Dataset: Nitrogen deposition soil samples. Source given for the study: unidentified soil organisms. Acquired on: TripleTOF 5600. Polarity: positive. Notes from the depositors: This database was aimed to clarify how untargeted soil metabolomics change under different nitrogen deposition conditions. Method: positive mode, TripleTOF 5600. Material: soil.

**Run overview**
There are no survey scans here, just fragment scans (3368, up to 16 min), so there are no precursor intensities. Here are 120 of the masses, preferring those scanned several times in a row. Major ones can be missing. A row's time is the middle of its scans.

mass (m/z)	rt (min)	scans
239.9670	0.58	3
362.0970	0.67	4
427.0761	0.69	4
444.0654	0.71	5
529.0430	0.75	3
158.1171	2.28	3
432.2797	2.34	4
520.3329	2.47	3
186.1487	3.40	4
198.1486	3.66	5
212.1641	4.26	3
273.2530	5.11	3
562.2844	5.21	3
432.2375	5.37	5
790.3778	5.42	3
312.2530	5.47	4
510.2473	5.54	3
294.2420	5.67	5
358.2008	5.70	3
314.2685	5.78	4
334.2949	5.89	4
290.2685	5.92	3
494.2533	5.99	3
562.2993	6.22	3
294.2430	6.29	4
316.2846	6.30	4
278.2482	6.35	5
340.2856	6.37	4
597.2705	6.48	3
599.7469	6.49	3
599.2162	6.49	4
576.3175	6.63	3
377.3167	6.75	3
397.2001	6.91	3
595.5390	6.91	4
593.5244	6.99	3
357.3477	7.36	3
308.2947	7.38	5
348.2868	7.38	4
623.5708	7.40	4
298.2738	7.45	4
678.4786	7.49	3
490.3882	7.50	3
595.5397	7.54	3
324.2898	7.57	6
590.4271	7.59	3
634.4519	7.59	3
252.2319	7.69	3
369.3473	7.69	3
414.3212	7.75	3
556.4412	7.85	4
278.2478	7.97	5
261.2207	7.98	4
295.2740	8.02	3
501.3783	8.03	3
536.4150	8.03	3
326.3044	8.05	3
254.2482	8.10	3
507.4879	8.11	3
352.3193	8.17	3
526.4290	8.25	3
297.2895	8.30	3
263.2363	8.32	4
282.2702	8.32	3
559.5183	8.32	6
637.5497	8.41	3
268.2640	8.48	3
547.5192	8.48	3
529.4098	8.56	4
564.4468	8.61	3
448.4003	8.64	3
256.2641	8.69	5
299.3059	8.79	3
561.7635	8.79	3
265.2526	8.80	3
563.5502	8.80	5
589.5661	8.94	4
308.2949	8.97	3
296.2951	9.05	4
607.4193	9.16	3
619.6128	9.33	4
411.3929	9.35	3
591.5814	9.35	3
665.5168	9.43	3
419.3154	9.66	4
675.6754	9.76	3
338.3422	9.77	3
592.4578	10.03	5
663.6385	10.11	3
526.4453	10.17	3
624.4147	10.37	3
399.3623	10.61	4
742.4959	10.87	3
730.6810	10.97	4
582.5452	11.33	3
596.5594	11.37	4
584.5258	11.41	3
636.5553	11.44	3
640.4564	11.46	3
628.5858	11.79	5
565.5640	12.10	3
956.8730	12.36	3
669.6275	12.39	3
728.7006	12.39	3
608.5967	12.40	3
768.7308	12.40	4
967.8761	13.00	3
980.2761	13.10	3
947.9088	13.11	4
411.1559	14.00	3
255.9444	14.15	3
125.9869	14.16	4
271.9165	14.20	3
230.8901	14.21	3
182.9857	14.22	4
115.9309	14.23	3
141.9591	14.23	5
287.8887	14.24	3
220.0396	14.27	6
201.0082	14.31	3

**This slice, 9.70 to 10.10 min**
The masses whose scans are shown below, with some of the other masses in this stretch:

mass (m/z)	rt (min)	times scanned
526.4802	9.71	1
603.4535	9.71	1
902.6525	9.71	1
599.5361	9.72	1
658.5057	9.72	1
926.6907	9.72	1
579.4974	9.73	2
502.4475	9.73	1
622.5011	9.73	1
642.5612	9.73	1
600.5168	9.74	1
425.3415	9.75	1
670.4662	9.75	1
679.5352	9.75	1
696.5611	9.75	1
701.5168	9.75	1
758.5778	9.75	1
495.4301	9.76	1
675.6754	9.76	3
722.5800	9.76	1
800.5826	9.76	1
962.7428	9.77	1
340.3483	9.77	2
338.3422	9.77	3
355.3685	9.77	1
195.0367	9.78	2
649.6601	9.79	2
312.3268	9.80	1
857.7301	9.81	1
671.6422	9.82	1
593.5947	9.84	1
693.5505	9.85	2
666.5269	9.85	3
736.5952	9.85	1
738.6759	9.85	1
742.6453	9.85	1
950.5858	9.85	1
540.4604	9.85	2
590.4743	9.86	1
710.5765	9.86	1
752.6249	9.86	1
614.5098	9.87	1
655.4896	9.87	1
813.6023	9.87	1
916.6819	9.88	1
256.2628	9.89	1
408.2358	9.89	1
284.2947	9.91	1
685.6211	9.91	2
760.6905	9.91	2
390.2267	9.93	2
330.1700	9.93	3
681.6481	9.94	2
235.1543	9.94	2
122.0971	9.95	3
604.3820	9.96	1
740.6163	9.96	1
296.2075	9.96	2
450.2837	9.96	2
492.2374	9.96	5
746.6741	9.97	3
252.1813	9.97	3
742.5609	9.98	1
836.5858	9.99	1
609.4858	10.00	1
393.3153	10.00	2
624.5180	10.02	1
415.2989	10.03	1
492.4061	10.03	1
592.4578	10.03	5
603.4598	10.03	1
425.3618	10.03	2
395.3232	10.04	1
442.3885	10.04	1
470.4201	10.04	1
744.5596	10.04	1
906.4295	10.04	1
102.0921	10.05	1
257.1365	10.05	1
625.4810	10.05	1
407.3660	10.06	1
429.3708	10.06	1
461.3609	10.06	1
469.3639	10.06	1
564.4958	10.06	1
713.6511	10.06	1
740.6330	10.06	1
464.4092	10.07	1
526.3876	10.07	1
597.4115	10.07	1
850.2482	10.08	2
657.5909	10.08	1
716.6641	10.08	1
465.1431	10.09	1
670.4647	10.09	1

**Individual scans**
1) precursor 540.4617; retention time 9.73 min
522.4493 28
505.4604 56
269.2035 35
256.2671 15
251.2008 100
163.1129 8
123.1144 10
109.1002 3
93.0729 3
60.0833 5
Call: The ion is C32H62NO5+.

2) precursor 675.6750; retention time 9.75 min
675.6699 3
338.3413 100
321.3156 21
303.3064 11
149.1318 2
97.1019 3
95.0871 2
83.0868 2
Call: The ion is C44H87N2O2+.

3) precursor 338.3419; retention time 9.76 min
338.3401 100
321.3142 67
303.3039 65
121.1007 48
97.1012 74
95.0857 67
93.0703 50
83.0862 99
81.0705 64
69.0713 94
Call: The ion is C22H44NO+.

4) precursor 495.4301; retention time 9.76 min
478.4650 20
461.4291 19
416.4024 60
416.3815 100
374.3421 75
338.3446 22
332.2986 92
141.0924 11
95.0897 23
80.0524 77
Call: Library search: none. No formula scored well. Small ions: 141.0924 C8H13O2+.

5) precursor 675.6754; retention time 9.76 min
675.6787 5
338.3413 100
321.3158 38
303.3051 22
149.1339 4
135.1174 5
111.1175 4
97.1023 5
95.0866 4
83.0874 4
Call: The ion is C44H87N2O2+.

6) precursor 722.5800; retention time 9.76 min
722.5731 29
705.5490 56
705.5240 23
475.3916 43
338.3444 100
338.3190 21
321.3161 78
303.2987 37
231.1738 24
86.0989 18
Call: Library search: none. No formula scored well.

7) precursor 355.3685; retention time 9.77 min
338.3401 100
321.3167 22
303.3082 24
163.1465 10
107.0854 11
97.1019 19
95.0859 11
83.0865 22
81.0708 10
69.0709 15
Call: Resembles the [M+H]+ spectrum of FA 22:1 amide (m/z 338.3417); the precursor differs by +H3N. Ion formula C22H47N2O+. Likely change: ammonia added, most simply the ammonium adduct of the same compound. The formula is firmer than the structure.

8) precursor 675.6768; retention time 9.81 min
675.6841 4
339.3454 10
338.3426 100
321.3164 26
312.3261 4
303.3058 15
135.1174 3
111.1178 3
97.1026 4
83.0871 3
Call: The ion is C44H87N2O2+.

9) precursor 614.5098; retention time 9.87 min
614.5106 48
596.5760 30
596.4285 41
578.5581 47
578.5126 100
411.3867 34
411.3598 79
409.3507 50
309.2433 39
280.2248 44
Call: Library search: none. No formula scored well.

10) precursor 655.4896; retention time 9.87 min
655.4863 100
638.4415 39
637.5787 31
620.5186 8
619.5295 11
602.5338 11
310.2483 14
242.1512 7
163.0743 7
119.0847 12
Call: Best ion formula, uncertain: C39H68NaO6+. This ion alone may not settle the call.

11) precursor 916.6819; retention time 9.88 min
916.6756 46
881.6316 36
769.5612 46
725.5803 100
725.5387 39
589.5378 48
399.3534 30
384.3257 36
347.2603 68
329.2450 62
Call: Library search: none. No formula scored well.

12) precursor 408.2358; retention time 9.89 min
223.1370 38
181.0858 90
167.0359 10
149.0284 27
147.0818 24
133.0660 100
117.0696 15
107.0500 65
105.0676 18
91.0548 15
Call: The ion is C22H34NO6+.

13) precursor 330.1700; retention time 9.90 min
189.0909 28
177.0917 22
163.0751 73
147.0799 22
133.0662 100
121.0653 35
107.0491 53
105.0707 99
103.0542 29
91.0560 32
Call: Tentative: 2,2`-{Methylenebis[(4,1-phenylene)oxymethylene]}bis(oxirane) (C19H20O4, [M+NH4]+), c1cc(OCC2CO2)ccc1Cc1ccc(OCC2CO2)cc1, or a close isomer.

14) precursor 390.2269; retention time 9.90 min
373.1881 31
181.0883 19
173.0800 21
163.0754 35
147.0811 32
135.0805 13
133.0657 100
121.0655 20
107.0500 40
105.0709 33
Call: The ion is C22H32NO5+.

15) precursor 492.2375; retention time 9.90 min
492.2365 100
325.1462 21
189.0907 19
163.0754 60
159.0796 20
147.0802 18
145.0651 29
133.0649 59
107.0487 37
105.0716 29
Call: The ion is C29H34NO6+.

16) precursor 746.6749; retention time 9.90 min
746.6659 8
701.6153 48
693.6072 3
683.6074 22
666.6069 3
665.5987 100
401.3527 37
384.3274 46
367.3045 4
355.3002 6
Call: Best ion formula, uncertain: C46H88N3O4+. This ion alone may not settle the call.

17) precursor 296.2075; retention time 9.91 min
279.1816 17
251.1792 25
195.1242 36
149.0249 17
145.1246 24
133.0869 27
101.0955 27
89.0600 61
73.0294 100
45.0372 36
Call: Likely formula C13H26O6 ([M+NH4]+, ion C13H30NO6+).
Candidates for C13H26O6 [M+NH4]+, with the chance of each:
- CCCCOCCOCCOCCOCCOC=O (in silico), p=22%
- other, p=78%

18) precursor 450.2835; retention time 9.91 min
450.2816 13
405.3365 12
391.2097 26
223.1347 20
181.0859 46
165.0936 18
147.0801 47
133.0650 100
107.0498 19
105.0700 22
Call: Likely formula C25H36O6 ([M+NH4]+, ion C25H40NO6+).

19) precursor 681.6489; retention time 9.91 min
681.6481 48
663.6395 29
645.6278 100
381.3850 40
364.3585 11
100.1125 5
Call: The ion is C42H85N2O4+.

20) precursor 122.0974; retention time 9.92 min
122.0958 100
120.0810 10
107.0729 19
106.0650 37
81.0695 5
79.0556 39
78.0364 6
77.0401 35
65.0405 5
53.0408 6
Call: Likely formula C8H11N ([M+H]+, ion C8H12N+).
Candidates for C8H11N [M+H]+, with the chance of each:
- 2,4,6-Trimethylpyridine, Cc1cc(C)nc(C)c1, p=28%
- 2,3,6-trimethylpyridine, Cc1ccc(C)c(C)n1, p=6%
- 2,3,5-Trimethylpyridine, Cc1cnc(C)c(C)c1, p=4%
- other, p=62%

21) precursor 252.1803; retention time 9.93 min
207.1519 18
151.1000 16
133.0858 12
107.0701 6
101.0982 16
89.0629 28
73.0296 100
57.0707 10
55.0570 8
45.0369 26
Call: The ion is C11H26NO5+. This ion alone may not settle the call.

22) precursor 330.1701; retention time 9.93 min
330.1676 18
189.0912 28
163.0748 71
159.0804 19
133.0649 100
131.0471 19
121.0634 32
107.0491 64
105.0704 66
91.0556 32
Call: Tentative: 2,2`-{Methylenebis[(4,1-phenylene)oxymethylene]}bis(oxirane) (C19H20O4, [M+NH4]+), c1cc(OCC2CO2)ccc1Cc1ccc(OCC2CO2)cc1, or a close isomer.

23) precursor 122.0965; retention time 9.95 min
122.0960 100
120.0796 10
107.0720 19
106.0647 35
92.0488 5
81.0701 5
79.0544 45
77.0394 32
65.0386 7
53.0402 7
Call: Likely formula C8H11N ([M+H]+, ion C8H12N+).
Candidates for C8H11N [M+H]+, with the chance of each:
- 2,4,6-Trimethylpyridine, Cc1cc(C)nc(C)c1, p=28%
- 2,3,6-trimethylpyridine, Cc1ccc(C)c(C)n1, p=6%
- 2,3,5-Trimethylpyridine, Cc1cnc(C)c(C)c1, p=4%
- other, p=62%

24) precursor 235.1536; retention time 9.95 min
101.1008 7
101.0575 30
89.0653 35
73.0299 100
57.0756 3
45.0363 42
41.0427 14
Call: The ion is C11H23O5+. This scan alone may not settle the call. Much of the strong signal is not assigned to this ion.

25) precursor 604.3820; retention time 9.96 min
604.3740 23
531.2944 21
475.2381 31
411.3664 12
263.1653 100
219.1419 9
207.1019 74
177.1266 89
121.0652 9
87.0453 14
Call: Cc1cc(CCC(=O)OCCOCCOCCOC(=O)CCc2cc(C)c(O)c(C(C)(C)C)c2)cc(C(C)(C)C)c1O or a close isomer (C34H50O8, [M+NH4]+).
Candidates for C34H50O8 [M+NH4]+, with the chance of each:
- Cc1cc(CCC(=O)OCCOCCOCCOC(=O)CCc2cc(C)c(O)c(C(C)(C)C)c2)cc(C(C)(C)C)c1O, p=39%
- Cc1cc(O)c(C(C)(C)C)cc1CCC(=O)OCCOCCOCCOC(=O)CCc1cc(C(C)(C)C)c(O)cc1C, p=5%
- other, p=56%

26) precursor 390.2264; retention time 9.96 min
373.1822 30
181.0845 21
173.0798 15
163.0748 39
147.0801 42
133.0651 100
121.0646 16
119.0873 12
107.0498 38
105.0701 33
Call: The ion is C22H32NO5+.

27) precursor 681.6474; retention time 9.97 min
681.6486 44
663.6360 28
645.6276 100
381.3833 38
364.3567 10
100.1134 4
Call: The ion is C42H85N2O4+.

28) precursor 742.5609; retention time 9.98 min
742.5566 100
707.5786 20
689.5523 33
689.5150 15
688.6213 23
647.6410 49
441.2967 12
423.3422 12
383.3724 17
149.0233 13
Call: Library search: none. No formula scored well.

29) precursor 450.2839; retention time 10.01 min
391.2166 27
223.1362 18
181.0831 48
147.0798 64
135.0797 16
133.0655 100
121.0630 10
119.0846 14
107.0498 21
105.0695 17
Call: Likely formula C25H36O6 ([M+NH4]+, ion C25H40NO6+). Likely class: Benzene and substituted derivatives.

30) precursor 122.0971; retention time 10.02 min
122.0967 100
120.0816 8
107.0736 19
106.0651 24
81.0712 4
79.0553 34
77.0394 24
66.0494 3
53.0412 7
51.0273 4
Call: Likely formula C8H11N ([M+H]+, ion C8H12N+).
Candidates for C8H11N [M+H]+, with the chance of each:
- 2,4,6-Trimethylpyridine, Cc1cc(C)nc(C)c1, p=28%
- 2,3,6-trimethylpyridine, Cc1ccc(C)c(C)n1, p=6%
- 2,3,5-Trimethylpyridine, Cc1cnc(C)c(C)c1, p=4%
- other, p=62%

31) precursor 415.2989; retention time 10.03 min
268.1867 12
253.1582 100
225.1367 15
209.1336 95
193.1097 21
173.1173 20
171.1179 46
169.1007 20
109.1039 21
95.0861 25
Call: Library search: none. Formula candidates: C22H43N2O3S+ 0.29. Small ions: 171.1179 C13H15+, 95.0861 C7H11+.

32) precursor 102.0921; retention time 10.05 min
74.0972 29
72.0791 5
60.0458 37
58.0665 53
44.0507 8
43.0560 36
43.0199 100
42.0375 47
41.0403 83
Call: The ion is C5H12NO+. Much of the strong signal is not assigned to this ion.

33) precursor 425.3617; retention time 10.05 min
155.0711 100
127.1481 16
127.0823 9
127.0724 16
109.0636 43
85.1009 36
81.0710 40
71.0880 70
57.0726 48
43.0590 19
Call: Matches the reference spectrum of DINCH. Formula C26H48O4, ion [M+H]+, structure CC(C)CCCCCCOC(=O)C1CCCCC1C(=O)OCCCCCCC(C)C. A positional isomer or stereoisomer could give the same spectrum.

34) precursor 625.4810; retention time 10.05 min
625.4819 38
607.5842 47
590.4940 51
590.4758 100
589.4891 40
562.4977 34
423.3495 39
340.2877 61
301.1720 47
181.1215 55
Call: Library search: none. No formula scored well.

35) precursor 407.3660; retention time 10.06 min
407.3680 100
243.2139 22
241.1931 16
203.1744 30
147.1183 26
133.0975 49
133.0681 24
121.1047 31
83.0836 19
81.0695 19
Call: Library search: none. No formula scored well. Small ions: 147.1183 C11H15+.

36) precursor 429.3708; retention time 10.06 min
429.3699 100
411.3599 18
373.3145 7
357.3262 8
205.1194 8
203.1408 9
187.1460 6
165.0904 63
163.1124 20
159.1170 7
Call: The ion is C29H49O2+.

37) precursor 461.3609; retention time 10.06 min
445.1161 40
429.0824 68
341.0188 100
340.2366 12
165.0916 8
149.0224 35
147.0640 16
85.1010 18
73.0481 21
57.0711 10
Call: Reads as siloxane background ion.

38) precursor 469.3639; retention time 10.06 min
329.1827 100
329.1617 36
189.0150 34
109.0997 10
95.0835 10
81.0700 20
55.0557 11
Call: Best ion formula, uncertain: C26H54KO4+. This ion alone may not settle the call.

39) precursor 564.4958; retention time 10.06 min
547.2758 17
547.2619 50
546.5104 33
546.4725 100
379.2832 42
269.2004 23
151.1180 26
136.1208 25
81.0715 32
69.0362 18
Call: Best ion formula, uncertain: C35H66NO4+. This scan alone may not settle the call.

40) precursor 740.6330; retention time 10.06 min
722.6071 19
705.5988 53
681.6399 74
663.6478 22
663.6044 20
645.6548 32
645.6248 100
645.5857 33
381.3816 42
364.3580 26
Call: Best ion formula, uncertain: C51H82NO2+.

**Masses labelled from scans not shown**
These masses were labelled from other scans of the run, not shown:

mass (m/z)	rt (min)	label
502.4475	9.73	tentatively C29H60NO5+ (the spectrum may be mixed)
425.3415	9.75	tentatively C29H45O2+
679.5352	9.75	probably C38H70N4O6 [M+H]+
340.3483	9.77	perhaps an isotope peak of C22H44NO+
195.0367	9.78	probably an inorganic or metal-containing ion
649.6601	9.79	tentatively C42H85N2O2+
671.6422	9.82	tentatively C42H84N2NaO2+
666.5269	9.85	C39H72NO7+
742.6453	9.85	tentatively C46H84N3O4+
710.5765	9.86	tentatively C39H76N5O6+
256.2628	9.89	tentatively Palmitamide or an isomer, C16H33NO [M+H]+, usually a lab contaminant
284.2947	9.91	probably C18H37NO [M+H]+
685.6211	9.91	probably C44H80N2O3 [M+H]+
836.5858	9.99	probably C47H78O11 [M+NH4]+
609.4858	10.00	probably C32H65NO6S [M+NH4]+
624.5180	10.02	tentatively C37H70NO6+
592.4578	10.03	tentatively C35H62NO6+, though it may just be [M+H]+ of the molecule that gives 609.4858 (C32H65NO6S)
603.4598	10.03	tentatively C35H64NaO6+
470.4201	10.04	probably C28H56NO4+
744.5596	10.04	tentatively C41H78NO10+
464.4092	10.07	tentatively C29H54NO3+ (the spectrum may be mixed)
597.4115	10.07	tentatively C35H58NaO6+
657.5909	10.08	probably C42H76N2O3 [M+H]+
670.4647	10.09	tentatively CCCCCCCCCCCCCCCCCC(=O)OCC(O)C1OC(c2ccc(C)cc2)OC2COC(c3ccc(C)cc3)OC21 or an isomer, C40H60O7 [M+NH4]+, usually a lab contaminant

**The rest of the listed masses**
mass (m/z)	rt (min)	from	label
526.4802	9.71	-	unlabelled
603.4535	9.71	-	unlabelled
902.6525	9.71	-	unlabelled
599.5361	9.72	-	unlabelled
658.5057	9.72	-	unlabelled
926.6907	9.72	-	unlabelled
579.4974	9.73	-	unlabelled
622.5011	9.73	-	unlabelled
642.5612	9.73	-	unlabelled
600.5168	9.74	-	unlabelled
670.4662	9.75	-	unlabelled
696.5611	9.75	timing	probably [M+NH4]+ of the molecule that gives 679.5352 (C38H70N4O6)
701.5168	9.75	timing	probably [M+Na]+ of the molecule that gives 679.5352 (C38H70N4O6)
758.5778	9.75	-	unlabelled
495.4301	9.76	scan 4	unlabelled
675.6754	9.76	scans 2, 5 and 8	C44H87N2O2+
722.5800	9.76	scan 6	unlabelled
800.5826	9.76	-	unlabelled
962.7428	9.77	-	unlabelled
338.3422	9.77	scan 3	C22H44NO+
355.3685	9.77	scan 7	C22H47N2O+
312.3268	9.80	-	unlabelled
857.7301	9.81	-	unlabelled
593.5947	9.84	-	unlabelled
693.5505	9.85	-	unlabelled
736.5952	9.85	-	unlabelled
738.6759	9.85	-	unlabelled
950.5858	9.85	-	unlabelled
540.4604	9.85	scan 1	C32H62NO5+
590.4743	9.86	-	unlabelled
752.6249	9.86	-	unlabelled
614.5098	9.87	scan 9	unlabelled
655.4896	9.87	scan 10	tentatively C39H68NaO6+
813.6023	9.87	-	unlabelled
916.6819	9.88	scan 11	unlabelled
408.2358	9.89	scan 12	C22H34NO6+
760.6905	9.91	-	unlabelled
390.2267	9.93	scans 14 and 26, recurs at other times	C22H32NO5+ (perhaps background, or a peak's tail)
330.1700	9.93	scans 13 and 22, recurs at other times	tentatively 2,2`-{Methylenebis[(4,1-phenylene)oxymethylene]}bis(oxirane) or an isomer, C19H20O4 [M+NH4]+, usually a lab contaminant (perhaps background, or a peak's tail)
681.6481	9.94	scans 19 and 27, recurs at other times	C42H85N2O4+ (perhaps background, or a peak's tail)
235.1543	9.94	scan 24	probably C11H23O5+ (the spectrum may be mixed)
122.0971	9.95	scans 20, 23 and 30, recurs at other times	probably C8H11N [M+H]+ (perhaps background, or a peak's tail)
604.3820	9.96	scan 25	Cc1cc(CCC(=O)OCCOCCOCCOC(=O)CCc2cc(C)c(O)c(C(C)(C)C)c2)cc(C(C)(C)C)c1O or an isomer, C34H50O8 [M+NH4]+, usually a lab contaminant
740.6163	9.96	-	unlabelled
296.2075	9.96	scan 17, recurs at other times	probably C13H26O6 [M+NH4]+ (perhaps background, or a peak's tail)
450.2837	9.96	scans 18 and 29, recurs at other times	probably C25H36O6 [M+NH4]+ (perhaps background, or a peak's tail)
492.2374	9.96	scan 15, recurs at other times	C29H34NO6+ (perhaps background, or a peak's tail)
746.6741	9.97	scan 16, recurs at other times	tentatively C46H88N3O4+ (perhaps background, or a peak's tail)
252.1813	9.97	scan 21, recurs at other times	probably C11H26NO5+ (perhaps background, or a peak's tail)
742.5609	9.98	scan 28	unlabelled
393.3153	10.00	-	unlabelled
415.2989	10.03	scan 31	unlabelled
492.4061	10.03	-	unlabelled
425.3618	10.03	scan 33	putatively DINCH, C26H48O4 [M+H]+, usually a lab contaminant
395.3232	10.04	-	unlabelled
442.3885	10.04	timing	probably [M+NH4]+ of the molecule that gives 425.3618 (putatively DINCH), usually a lab contaminant
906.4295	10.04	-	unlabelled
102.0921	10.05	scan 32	probably C5H12NO+ (the spectrum may be mixed)
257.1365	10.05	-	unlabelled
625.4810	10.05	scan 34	unlabelled
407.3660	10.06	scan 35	unlabelled
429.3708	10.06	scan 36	C29H49O2+
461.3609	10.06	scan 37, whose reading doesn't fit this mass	unlabelled
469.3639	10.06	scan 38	tentatively C26H54KO4+
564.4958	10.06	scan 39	tentatively C35H66NO4+
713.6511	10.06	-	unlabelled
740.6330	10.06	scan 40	tentatively C51H82NO2+
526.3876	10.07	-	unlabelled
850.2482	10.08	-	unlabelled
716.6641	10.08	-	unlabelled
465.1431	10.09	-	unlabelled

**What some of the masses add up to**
- At 9.75 min, 3 masses probably come from one molecule, C38H70N4O6: 679.5352 [M+H]+, 701.5168 [M+Na]+ and 696.5611 [M+NH4]+.
- At 10.03 min, 2 masses probably come from one molecule, putatively DINCH (C26H48O4), usually a lab contaminant: 425.3618 [M+H]+ and 442.3885 [M+NH4]+.